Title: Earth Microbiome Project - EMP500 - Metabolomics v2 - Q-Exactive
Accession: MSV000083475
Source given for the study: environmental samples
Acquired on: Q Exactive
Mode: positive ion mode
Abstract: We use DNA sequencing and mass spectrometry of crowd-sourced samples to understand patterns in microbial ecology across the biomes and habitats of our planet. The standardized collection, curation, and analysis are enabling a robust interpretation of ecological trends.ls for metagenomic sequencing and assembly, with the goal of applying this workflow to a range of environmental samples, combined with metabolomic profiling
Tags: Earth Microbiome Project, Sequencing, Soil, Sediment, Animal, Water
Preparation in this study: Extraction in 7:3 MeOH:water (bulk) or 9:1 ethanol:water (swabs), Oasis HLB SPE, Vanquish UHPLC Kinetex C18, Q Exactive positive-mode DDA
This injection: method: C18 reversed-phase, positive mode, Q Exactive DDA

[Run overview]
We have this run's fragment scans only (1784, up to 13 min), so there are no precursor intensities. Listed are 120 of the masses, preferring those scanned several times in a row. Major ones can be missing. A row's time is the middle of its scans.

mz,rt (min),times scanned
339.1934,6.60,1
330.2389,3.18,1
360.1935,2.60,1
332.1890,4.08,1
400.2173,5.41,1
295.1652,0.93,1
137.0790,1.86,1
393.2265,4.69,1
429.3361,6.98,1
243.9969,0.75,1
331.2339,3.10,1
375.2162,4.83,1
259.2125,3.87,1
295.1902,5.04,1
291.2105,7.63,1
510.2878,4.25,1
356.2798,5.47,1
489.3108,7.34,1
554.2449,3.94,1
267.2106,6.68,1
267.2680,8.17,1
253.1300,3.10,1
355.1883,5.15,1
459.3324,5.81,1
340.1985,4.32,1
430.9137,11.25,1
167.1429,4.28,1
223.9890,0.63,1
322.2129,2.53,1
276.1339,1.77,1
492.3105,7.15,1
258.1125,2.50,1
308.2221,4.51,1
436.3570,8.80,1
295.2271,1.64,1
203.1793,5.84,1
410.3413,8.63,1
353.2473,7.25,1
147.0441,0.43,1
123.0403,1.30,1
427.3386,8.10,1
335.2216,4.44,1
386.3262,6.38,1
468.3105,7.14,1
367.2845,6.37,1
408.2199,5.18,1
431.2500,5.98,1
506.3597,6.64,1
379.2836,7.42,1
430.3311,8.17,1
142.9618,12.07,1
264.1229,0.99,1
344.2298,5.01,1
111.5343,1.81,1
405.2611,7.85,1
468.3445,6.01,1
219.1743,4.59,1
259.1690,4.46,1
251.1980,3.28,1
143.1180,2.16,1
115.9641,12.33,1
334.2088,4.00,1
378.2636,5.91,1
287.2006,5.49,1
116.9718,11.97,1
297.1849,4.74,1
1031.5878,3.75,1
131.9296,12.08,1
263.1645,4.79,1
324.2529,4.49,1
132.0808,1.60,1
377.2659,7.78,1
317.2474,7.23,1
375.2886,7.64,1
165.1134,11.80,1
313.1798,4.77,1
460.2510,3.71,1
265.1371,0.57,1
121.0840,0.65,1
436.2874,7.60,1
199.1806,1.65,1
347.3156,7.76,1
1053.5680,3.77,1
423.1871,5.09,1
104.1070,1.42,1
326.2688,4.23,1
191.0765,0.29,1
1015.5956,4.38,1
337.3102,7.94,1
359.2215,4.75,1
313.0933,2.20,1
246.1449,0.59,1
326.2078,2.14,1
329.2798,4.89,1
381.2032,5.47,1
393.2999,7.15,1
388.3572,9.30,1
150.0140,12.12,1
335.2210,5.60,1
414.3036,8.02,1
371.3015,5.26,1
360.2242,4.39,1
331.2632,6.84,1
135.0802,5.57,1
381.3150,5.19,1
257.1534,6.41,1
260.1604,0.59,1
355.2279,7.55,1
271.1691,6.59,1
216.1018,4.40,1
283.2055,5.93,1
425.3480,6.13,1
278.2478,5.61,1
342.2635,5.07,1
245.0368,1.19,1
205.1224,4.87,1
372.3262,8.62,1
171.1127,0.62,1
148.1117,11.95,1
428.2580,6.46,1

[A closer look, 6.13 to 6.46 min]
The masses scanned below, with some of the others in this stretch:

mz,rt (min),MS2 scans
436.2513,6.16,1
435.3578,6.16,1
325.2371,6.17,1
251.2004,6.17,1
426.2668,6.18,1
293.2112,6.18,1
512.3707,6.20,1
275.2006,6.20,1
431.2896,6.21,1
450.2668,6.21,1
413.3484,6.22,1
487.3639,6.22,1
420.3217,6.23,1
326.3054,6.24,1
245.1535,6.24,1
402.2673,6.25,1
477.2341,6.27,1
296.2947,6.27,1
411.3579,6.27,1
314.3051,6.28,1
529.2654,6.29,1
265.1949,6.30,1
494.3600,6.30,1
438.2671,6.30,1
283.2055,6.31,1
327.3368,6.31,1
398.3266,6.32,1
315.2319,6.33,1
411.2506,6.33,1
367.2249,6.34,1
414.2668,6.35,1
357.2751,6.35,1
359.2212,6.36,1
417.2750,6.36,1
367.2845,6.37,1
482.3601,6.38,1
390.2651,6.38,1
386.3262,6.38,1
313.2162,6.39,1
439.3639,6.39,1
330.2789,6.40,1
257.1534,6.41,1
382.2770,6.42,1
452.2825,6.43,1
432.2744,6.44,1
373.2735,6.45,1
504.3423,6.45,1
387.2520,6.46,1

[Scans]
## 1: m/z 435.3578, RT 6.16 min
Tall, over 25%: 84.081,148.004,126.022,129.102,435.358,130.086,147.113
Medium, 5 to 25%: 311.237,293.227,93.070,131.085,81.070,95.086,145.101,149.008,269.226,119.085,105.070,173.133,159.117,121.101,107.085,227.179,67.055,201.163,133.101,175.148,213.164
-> Tentatively the lipid FA 20:3 amide of lysine (C26H46N2O3, [M+H]+).
Assigned peaks:
435.358: precursor
227.179: C17H23+
213.164: C16H21+
201.163: C15H21+
175.148: C13H19+
173.133: C13H17+
159.117: C12H15+
147.113: C6H15N2O2+
145.101: C11H13+
133.101: C10H13+
131.085: C10H11+
130.086: C6H12NO2+
129.102: C6H13N2O+
121.101: C9H13+
119.085: C9H11+
107.085: C8H11+
105.070: C8H9+
95.086: C7H11+
93.070: C7H9+
84.081: C5H10N+
81.070: C6H9+
67.055: C5H7+

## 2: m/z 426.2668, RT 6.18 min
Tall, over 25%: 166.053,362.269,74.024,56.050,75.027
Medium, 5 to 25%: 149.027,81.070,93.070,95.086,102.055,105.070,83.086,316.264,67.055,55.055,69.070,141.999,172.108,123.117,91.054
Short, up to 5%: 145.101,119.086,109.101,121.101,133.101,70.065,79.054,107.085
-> C23H40NO4S+; most likely C23H39NO4S as [M+H]+. No structure assigned.
Assigned peaks:
362.269: C22H36NO3+ loss of CH4OS
316.264: C21H34NO+
166.053: C5H12NO3S+
149.027: C5H9O3S+
145.101: C11H13+
133.101: C10H13+
123.117: C9H15+
121.101: C9H13+
119.086: C9H11+
109.101: C8H13+
105.070: C8H9+
102.055: C4H8NO2+
95.086: C7H11+
93.070: C7H9+
91.054: C7H7+
83.086: C6H11+
81.070: C6H9+
79.054: C6H7+
75.027: C3H7S+
74.024: C2H4NO2+
70.065: C4H8N+
69.070: C5H9+
67.055: C5H7+
56.050: C3H6N+
55.055: C4H7+

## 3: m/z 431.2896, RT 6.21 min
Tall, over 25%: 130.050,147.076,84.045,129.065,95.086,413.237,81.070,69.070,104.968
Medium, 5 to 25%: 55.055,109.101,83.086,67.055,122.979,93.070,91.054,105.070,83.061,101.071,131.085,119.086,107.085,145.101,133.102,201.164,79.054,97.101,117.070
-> C25H39N2O4+; most likely C25H38N2O4 as [M+H]+. No structure assigned.
Assigned peaks:
201.164: C15H21+
147.076: C5H11N2O3+
145.101: C11H13+
133.102: C10H13+
131.085: C10H11+
130.050: C5H8NO3+
129.065: C5H9N2O2+
119.086: C9H11+
117.070: C9H9+
109.101: C8H13+
107.085: C8H11+
105.070: C8H9+
101.071: C4H9N2O+
97.101: C7H13+
95.086: C7H11+
93.070: C7H9+
91.054: C7H7+
84.045: C4H6NO+
83.086: C6H11+
83.061: C4H7N2+
81.070: C6H9+
79.054: C6H7+
69.070: C5H9+
67.055: C5H7+
55.055: C4H7+

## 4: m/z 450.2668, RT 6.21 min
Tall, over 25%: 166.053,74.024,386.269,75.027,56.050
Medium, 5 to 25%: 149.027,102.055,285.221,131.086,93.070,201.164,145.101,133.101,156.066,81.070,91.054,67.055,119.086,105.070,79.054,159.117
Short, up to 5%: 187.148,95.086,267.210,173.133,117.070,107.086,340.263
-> C25H40NO4S+; most likely C25H39NO4S as [M+H]+. No structure assigned.
Assigned peaks:
386.269: C24H36NO3+ loss of CH4OS
340.263: C23H34NO+
285.221: C20H29O+
267.210: C20H27+
201.164: C15H21+
187.148: C14H19+
173.133: C13H17+
166.053: C5H12NO3S+
159.117: C12H15+
156.066: C7H10NO3+
149.027: C5H9O3S+
145.101: C11H13+
133.101: C10H13+
131.086: C10H11+
119.086: C9H11+
117.070: C9H9+
107.086: C8H11+
105.070: C8H9+
102.055: C4H8NO2+
95.086: C7H11+
93.070: C7H9+
91.054: C7H7+
81.070: C6H9+
79.054: C6H7+
75.027: C3H7S+
74.024: C2H4NO2+
67.055: C5H7+
56.050: C3H6N+

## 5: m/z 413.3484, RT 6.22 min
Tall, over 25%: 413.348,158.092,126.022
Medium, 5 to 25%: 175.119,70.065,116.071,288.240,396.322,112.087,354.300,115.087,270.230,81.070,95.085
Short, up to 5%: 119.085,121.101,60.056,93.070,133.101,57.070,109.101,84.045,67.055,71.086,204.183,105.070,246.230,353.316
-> [M+H]+ of C22H44N4O3; probably C16:0 N-Acyl Arginine, CCCCCCCCCCCCCCCC(=O)NC(CCCN=C(N)N)C(=O)O or a near isomer.
Assigned peaks:
413.348: precursor
396.322: C22H42N3O3+ loss of NH3
354.300: C21H40NO3+ loss of CH5N3
353.316: C21H41N2O2+ loss of CH4N2O
175.119: C6H15N4O2+
158.092: C6H12N3O2+
133.101: C10H13+
121.101: C9H13+
119.085: C9H11+
116.071: C5H10NO2+
115.087: C5H11N2O+
112.087: C5H10N3+
109.101: C8H13+
105.070: C8H9+
95.085: C7H11+
93.070: C7H9+
84.045: C4H6NO+
81.070: C6H9+
71.086: C5H11+
70.065: C4H8N+
67.055: C5H7+
57.070: C4H9+

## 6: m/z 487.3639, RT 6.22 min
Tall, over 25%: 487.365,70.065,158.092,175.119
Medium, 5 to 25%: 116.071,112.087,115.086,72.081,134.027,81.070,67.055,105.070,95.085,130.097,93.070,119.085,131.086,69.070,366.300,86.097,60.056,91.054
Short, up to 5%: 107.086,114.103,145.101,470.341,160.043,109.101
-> C28H47N4O3+; most likely C28H46N4O3 as [M+H]+. No structure assigned.
Assigned peaks:
487.365: precursor
366.300: C22H40NO3+
175.119: C6H15N4O2+
158.092: C6H12N3O2+
145.101: C11H13+
131.086: C10H11+
130.097: C5H12N3O+
119.085: C9H11+
116.071: C5H10NO2+
115.086: C5H11N2O+
114.103: C5H12N3+
112.087: C5H10N3+
109.101: C8H13+
107.086: C8H11+
105.070: C8H9+
95.085: C7H11+
93.070: C7H9+
91.054: C7H7+
86.097: C5H12N+
81.070: C6H9+
72.081: C4H10N+
70.065: C4H8N+
69.070: C5H9+
67.055: C5H7+

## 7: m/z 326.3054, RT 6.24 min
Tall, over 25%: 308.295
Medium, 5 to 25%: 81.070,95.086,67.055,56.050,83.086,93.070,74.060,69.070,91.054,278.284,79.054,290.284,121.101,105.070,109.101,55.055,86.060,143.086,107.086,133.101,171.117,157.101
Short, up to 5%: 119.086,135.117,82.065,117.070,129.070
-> Tentatively the lipid SPB 20:2;O2 (C20H39NO2, [M+H]+).
Assigned peaks:
308.295: C20H38NO+ loss of H2O
290.284: C20H36N+ loss of 2 H2O
278.284: C19H36N+ loss of CH4O2
135.117: C10H15+
133.101: C10H13+
121.101: C9H13+
119.086: C9H11+
117.070: C9H9+
109.101: C8H13+
107.086: C8H11+
105.070: C8H9+
95.086: C7H11+
93.070: C7H9+
91.054: C7H7+
86.060: C4H8NO+
83.086: C6H11+
82.065: C5H8N+
81.070: C6H9+
79.054: C6H7+
74.060: C3H8NO+
69.070: C5H9+
67.055: C5H7+
56.050: C3H6N+
55.055: C4H7+

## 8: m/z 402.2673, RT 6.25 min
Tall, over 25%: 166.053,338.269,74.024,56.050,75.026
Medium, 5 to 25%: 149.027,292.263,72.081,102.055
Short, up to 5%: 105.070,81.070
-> C21H40NO4S+; most likely C21H39NO4S as [M+H]+. No structure assigned.
Assigned peaks:
338.269: C20H36NO3+ loss of CH4OS
292.263: C19H34NO+
166.053: C5H12NO3S+
149.027: C5H9O3S+
102.055: C4H8NO2+
75.026: C3H7S+
74.024: C2H4NO2+
72.081: C4H10N+
56.050: C3H6N+

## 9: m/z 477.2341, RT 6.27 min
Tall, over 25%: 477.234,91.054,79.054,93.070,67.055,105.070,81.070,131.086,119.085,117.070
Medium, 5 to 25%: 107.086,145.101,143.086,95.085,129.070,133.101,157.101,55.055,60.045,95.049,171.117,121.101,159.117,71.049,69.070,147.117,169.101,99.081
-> Low-mass fragments fit 171.117 C13H15+, 169.101 C13H13+, 159.117 C12H15+, 157.101 C12H13+, 147.117 C11H15+, 145.101 C11H13+, 143.086 C11H11+, 133.101 C10H13+, 131.086 C10H11+, 129.070 C10H9+, 121.101 C9H13+, 119.085 C9H11+, 117.070 C9H9+, 107.086 C8H11+, 105.070 C8H9+, 99.081 C6H11O+, 95.085 C7H11+, 95.049 C6H7O+, 93.070 C7H9+, 91.054 C7H7+, 81.070 C6H9+, 79.054 C6H7+, 71.049 C4H7O+, 69.070 C5H9+, 67.055 C5H7+, 60.045 C2H6NO+, 55.055 C4H7+. Tentative formulas, best first: C23H33N4O7+, score 0.13.

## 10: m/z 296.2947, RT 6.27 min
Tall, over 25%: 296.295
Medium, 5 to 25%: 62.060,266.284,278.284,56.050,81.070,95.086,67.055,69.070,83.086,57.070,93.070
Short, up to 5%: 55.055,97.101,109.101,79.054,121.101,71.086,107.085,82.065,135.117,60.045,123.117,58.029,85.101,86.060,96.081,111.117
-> Ion formula C19H38NO+; adduct and structure open.
Assigned peaks:
296.295: precursor
278.284: C19H36N+ loss of H2O
266.284: C18H36N+ loss of CH2O
135.117: C10H15+
123.117: C9H15+
121.101: C9H13+
111.117: C8H15+
109.101: C8H13+
107.085: C8H11+
97.101: C7H13+
96.081: C6H10N+
95.086: C7H11+
93.070: C7H9+
86.060: C4H8NO+
85.101: C6H13+
83.086: C6H11+
82.065: C5H8N+
81.070: C6H9+
79.054: C6H7+
71.086: C5H11+
69.070: C5H9+
67.055: C5H7+
62.060: C2H8NO+
60.045: C2H6NO+
58.029: C2H4NO+
57.070: C4H9+
56.050: C3H6N+
55.055: C4H7+

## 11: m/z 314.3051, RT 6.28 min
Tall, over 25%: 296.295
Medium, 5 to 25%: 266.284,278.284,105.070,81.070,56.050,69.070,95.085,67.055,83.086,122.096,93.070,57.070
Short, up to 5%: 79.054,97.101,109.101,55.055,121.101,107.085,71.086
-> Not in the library, but it fragments like SPB 17:1;O2 offset by +28.0313 = +C2H4. (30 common, 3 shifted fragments) So [M+H]+ of C19H39NO2. Likely change: C2H4 more (chain two carbons longer, or two methyls). The scaffold is a hypothesis.
Assigned peaks:
296.295: C19H38NO+ loss of H2O
278.284: C19H36N+ loss of 2 H2O
266.284: C18H36N+ loss of CH4O2
121.101: C9H13+
109.101: C8H13+
107.085: C8H11+
97.101: C7H13+
95.085: C7H11+
93.070: C7H9+
83.086: C6H11+
81.070: C6H9+
79.054: C6H7+
71.086: C5H11+
69.070: C5H9+
67.055: C5H7+
57.070: C4H9+
56.050: C3H6N+
55.055: C4H7+

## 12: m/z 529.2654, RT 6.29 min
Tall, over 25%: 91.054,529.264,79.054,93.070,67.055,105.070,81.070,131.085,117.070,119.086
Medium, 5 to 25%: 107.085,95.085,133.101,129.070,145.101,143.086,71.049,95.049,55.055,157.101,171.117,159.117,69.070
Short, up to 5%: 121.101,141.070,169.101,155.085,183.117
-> Best ion formula, uncertain: C26H41O11+. This spectrum alone may not be enough to confirm it.
Assigned peaks:
529.264: precursor
183.117: C14H15+
171.117: C13H15+
169.101: C13H13+
159.117: C12H15+
157.101: C12H13+
155.085: C12H11+
145.101: C11H13+
143.086: C11H11+
141.070: C11H9+
133.101: C10H13+
131.085: C10H11+
129.070: C10H9+
121.101: C9H13+
119.086: C9H11+
117.070: C9H9+
107.085: C8H11+
105.070: C8H9+
95.085: C7H11+
95.049: C6H7O+
93.070: C7H9+
91.054: C7H7+
81.070: C6H9+
79.054: C6H7+
71.049: C4H7O+
69.070: C5H9+
67.055: C5H7+
55.055: C4H7+

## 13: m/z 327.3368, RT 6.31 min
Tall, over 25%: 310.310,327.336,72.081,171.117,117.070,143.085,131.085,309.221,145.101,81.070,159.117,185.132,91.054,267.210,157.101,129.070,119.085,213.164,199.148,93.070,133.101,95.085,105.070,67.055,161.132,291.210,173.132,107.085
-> Level 3: related to the [M+H]+ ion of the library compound, CCCCCCCCCCCCCC(=O)NCCCCN, with +C2H4 (+28.0313 Da). 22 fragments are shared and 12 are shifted. So [M+H]+ of C20H42N2O. Reads as C2H4 more (chain two carbons longer, or two methyls). The scaffold is a hypothesis.
Assigned peaks:
327.336: precursor
310.310: C20H40NO+ loss of NH3
161.132: C12H17+
133.101: C10H13+
119.085: C9H11+
107.085: C8H11+
105.070: C8H9+
95.085: C7H11+
93.070: C7H9+
91.054: C7H7+
81.070: C6H9+
72.081: C4H10N+
67.055: C5H7+

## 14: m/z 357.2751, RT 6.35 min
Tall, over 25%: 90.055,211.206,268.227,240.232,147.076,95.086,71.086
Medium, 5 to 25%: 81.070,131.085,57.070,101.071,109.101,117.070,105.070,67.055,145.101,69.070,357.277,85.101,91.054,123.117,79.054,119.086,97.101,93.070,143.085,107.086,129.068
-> C19H37N2O4+; most likely C19H36N2O4 as [M+H]+. No structure assigned.
Possible structures for C19H36N2O4 [M+H]+ (probability):
CCCCCCCCCCCCCC(=O)NCC(=O)NC(C)C(=O)O (in silico): 0.13
CCCCCCCCCCCCCC(=O)NC(C)C(=O)NCC(=O)O (in silico): 0.09
none of these: 0.78
Assigned peaks:
357.277: precursor
268.227: C16H30NO2+ loss of C3H7NO2
240.232: C15H30NO+
211.206: C14H27O+
147.076: C5H11N2O3+
145.101: C11H13+
143.085: C11H11+
131.085: C10H11+
123.117: C9H15+
119.086: C9H11+
117.070: C9H9+
109.101: C8H13+
107.086: C8H11+
105.070: C8H9+
101.071: C4H9N2O+
97.101: C7H13+
95.086: C7H11+
93.070: C7H9+
91.054: C7H7+
90.055: C3H8NO2+
85.101: C6H13+
81.070: C6H9+
79.054: C6H7+
71.086: C5H11+
69.070: C5H9+
67.055: C5H7+
57.070: C4H9+

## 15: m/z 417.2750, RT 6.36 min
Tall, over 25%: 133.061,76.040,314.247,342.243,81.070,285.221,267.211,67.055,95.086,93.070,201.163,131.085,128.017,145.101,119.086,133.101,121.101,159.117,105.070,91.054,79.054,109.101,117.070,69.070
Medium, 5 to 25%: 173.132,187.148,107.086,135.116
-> C24H36N2O4, [M+H]+: FA 20:5 amide of asparagine or an isomer (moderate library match).
Assigned peaks:
285.221: C20H29O+
267.211: C20H27+
201.163: C15H21+
187.148: C14H19+
173.132: C13H17+
159.117: C12H15+
145.101: C11H13+
135.116: C10H15+
133.101: C10H13+
133.061: C4H9N2O3+
131.085: C10H11+
121.101: C9H13+
119.086: C9H11+
117.070: C9H9+
109.101: C8H13+
107.086: C8H11+
105.070: C8H9+
95.086: C7H11+
93.070: C7H9+
91.054: C7H7+
81.070: C6H9+
79.054: C6H7+

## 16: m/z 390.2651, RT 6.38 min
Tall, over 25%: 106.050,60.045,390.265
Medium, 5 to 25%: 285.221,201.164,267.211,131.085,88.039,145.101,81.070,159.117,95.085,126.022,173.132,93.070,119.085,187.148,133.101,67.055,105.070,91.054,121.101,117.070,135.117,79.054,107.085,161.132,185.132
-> C23H36NO4+; most likely C23H35NO4 as [M+H]+. No structure assigned.
Assigned peaks:
390.265: precursor
285.221: C20H29O+
267.211: C20H27+
201.164: C15H21+
187.148: C14H19+
185.132: C14H17+
173.132: C13H17+
161.132: C12H17+
159.117: C12H15+
145.101: C11H13+
135.117: C10H15+
133.101: C10H13+
131.085: C10H11+
121.101: C9H13+
119.085: C9H11+
117.070: C9H9+
107.085: C8H11+
106.050: C3H8NO3+
105.070: C8H9+
95.085: C7H11+
93.070: C7H9+
91.054: C7H7+
88.039: C3H6NO2+
81.070: C6H9+
79.054: C6H7+
67.055: C5H7+
60.045: C2H6NO+

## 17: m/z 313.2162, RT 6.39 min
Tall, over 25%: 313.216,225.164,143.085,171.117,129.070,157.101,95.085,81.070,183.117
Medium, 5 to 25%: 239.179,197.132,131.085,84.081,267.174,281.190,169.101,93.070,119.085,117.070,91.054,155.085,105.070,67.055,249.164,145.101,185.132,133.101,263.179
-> Mass differences fit CH4O to 281.190, C2H6O to 267.174. Low-mass fragments fit 171.117 C13H15+, 169.101 C13H13+, 157.101 C12H13+, 155.085 C12H11+, 145.101 C11H13+, 143.085 C11H11+, 133.101 C10H13+, 131.085 C10H11+, 129.070 C10H9+, 119.085 C9H11+, 117.070 C9H9+, 105.070 C8H9+, 95.085 C7H11+, 93.070 C7H9+, 91.054 C7H7+, 84.081 C5H10N+, 81.070 C6H9+, 67.055 C5H7+.

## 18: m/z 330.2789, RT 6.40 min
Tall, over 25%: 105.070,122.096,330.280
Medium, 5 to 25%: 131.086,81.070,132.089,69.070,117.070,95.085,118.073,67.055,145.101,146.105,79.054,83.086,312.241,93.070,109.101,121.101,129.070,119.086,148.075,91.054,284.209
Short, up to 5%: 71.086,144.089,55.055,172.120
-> Ion formula C22H36NO+; adduct and structure open.
Assigned peaks:
330.280: precursor
148.075: C9H10NO+
145.101: C11H13+
131.086: C10H11+
129.070: C10H9+
122.096: C8H12N+
121.101: C9H13+
119.086: C9H11+
117.070: C9H9+
109.101: C8H13+
105.070: C8H9+
95.085: C7H11+
93.070: C7H9+
91.054: C7H7+
83.086: C6H11+
81.070: C6H9+
79.054: C6H7+
71.086: C5H11+
69.070: C5H9+
67.055: C5H7+
55.055: C4H7+

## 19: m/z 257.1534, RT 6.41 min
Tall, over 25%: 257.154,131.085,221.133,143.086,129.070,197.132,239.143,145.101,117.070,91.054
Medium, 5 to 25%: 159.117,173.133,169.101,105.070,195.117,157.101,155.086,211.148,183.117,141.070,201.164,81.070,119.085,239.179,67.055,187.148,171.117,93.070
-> Ion formula C17H21O2+; adduct and structure open.
Assigned peaks:
257.154: precursor
239.143: C17H19O+ loss of H2O
221.133: C17H17+ loss of 2 H2O
211.148: C16H19+ loss of CH2O2
201.164: C15H21+ loss of C2O2
197.132: C15H17+ loss of C2H4O2
195.117: C15H15+ loss of C2H6O2
187.148: C14H19+ loss of C3H2O2
183.117: C14H15+ loss of C3H6O2
173.133: C13H17+ loss of C4H4O2
171.117: C13H15+ loss of C4H6O2
169.101: C13H13+ loss of C4H8O2
159.117: C12H15+ loss of C5H6O2
157.101: C12H13+
155.086: C12H11+
145.101: C11H13+
143.086: C11H11+
141.070: C11H9+
131.085: C10H11+
129.070: C10H9+
119.085: C9H11+
117.070: C9H9+
105.070: C8H9+
93.070: C7H9+
91.054: C7H7+
81.070: C6H9+
67.055: C5H7+

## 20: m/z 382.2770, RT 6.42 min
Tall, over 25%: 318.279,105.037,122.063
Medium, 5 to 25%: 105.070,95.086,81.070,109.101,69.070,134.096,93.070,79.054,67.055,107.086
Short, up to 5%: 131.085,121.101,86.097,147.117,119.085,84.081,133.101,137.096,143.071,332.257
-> Tentative formulas, best first: C22H40NO2S+, score 0.89. The first would be C22H39NO2S as [M+H]+. Under C22H40NO2S+: assigned product ions: 318.279 C21H36NO+, 134.096 C9H12N+, 131.085 C10H11+, 122.063 C4H12NOS+, 121.101 C9H13+, 109.101 C8H13+, 107.086 C8H11+, 105.070 C8H9+, 105.037 C4H9OS+, 95.086 C7H11+, 93.070 C7H9+, 81.070 C6H9+, 79.054 C6H7+, 69.070 C5H9+, 67.055 C5H7+.

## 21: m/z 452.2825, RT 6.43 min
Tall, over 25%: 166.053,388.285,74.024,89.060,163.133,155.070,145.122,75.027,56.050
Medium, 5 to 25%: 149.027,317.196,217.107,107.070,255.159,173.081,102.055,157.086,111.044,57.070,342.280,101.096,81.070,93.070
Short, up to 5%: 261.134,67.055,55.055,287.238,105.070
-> Ion formula C25H42NO4S+; adduct and structure open. Class: Carboxylic acids and derivatives.
Assigned peaks:
388.285: C24H38NO3+ loss of CH4OS
342.280: C23H36NO+
287.238: C20H31O+
255.159: C14H23O4+
173.081: C8H13O4+
166.053: C5H12NO3S+
163.133: C8H19O3+
157.086: C8H13O3+
155.070: C8H11O3+
149.027: C5H9O3S+
145.122: C8H17O2+
111.044: C6H7O2+
107.070: C4H11O3+
105.070: C8H9+
102.055: C4H8NO2+
101.096: C6H13O+
93.070: C7H9+
81.070: C6H9+
75.027: C3H7S+
74.024: C2H4NO2+
67.055: C5H7+
57.070: C4H9+
56.050: C3H6N+
55.055: C4H7+

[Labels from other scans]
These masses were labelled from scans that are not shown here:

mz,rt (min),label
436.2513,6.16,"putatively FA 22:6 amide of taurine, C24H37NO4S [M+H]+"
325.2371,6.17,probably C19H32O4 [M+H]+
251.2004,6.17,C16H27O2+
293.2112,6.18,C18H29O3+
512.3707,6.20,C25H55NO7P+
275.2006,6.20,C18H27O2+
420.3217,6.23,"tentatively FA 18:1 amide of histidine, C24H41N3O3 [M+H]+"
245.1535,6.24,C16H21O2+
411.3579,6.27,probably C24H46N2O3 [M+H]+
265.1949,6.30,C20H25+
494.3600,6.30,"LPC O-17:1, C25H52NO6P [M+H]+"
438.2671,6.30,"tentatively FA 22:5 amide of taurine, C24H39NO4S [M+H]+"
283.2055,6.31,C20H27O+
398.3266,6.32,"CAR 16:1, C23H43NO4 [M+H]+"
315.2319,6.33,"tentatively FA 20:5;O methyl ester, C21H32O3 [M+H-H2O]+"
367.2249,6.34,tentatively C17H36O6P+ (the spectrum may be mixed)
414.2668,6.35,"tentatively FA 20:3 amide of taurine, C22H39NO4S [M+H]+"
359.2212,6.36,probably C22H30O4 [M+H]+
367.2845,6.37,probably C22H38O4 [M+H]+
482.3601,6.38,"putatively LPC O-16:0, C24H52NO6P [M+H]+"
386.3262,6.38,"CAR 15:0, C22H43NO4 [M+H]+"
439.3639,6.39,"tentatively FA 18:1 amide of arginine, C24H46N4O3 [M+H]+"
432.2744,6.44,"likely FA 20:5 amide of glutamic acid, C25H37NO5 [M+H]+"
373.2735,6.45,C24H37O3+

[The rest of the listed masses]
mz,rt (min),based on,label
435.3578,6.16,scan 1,"tentatively FA 20:3 amide of lysine, C26H46N2O3 [M+H]+"
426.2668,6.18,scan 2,probably C23H39NO4S [M+H]+
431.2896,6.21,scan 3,probably C25H38N2O4 [M+H]+
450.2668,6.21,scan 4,probably C25H39NO4S [M+H]+
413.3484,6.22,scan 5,"likely C16:0 N-Acyl Arginine or an isomer, C22H44N4O3 [M+H]+"
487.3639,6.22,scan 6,probably C28H46N4O3 [M+H]+
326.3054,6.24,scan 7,"tentatively SPB 20:2;O2, C20H39NO2 [M+H]+"
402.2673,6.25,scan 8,probably C21H39NO4S [M+H]+
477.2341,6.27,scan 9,not assigned
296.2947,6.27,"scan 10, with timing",probably [M+H-H2O]+ of the molecule that gives 314.3051 (C19H39NO2)
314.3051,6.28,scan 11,probably C19H39NO2 [M+H]+
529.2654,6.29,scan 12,tentatively C26H41O11+
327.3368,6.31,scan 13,probably C20H42N2O [M+H]+
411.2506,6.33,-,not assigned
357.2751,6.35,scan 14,probably C19H36N2O4 [M+H]+
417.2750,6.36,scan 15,"tentatively FA 20:5 amide of asparagine or an isomer, C24H36N2O4 [M+H]+"
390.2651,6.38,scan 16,probably C23H35NO4 [M+H]+
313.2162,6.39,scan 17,not assigned
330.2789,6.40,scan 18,C22H36NO+
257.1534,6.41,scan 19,C17H21O2+
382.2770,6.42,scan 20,not assigned
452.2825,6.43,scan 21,C25H42NO4S+
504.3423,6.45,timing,probably [M+Na]+ of the molecule that gives 482.3601 (putatively LPC O-16:0)
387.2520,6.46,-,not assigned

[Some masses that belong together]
- At 6.28 min, 2 masses probably come from one molecule, C19H39NO2: 314.3051 [M+H]+ and 296.2947 [M+H-H2O]+.
- At 6.38 min, 2 masses probably come from one molecule, putatively LPC O-16:0 (C24H52NO6P): 482.3601 [M+H]+ and 504.3423 [M+Na]+.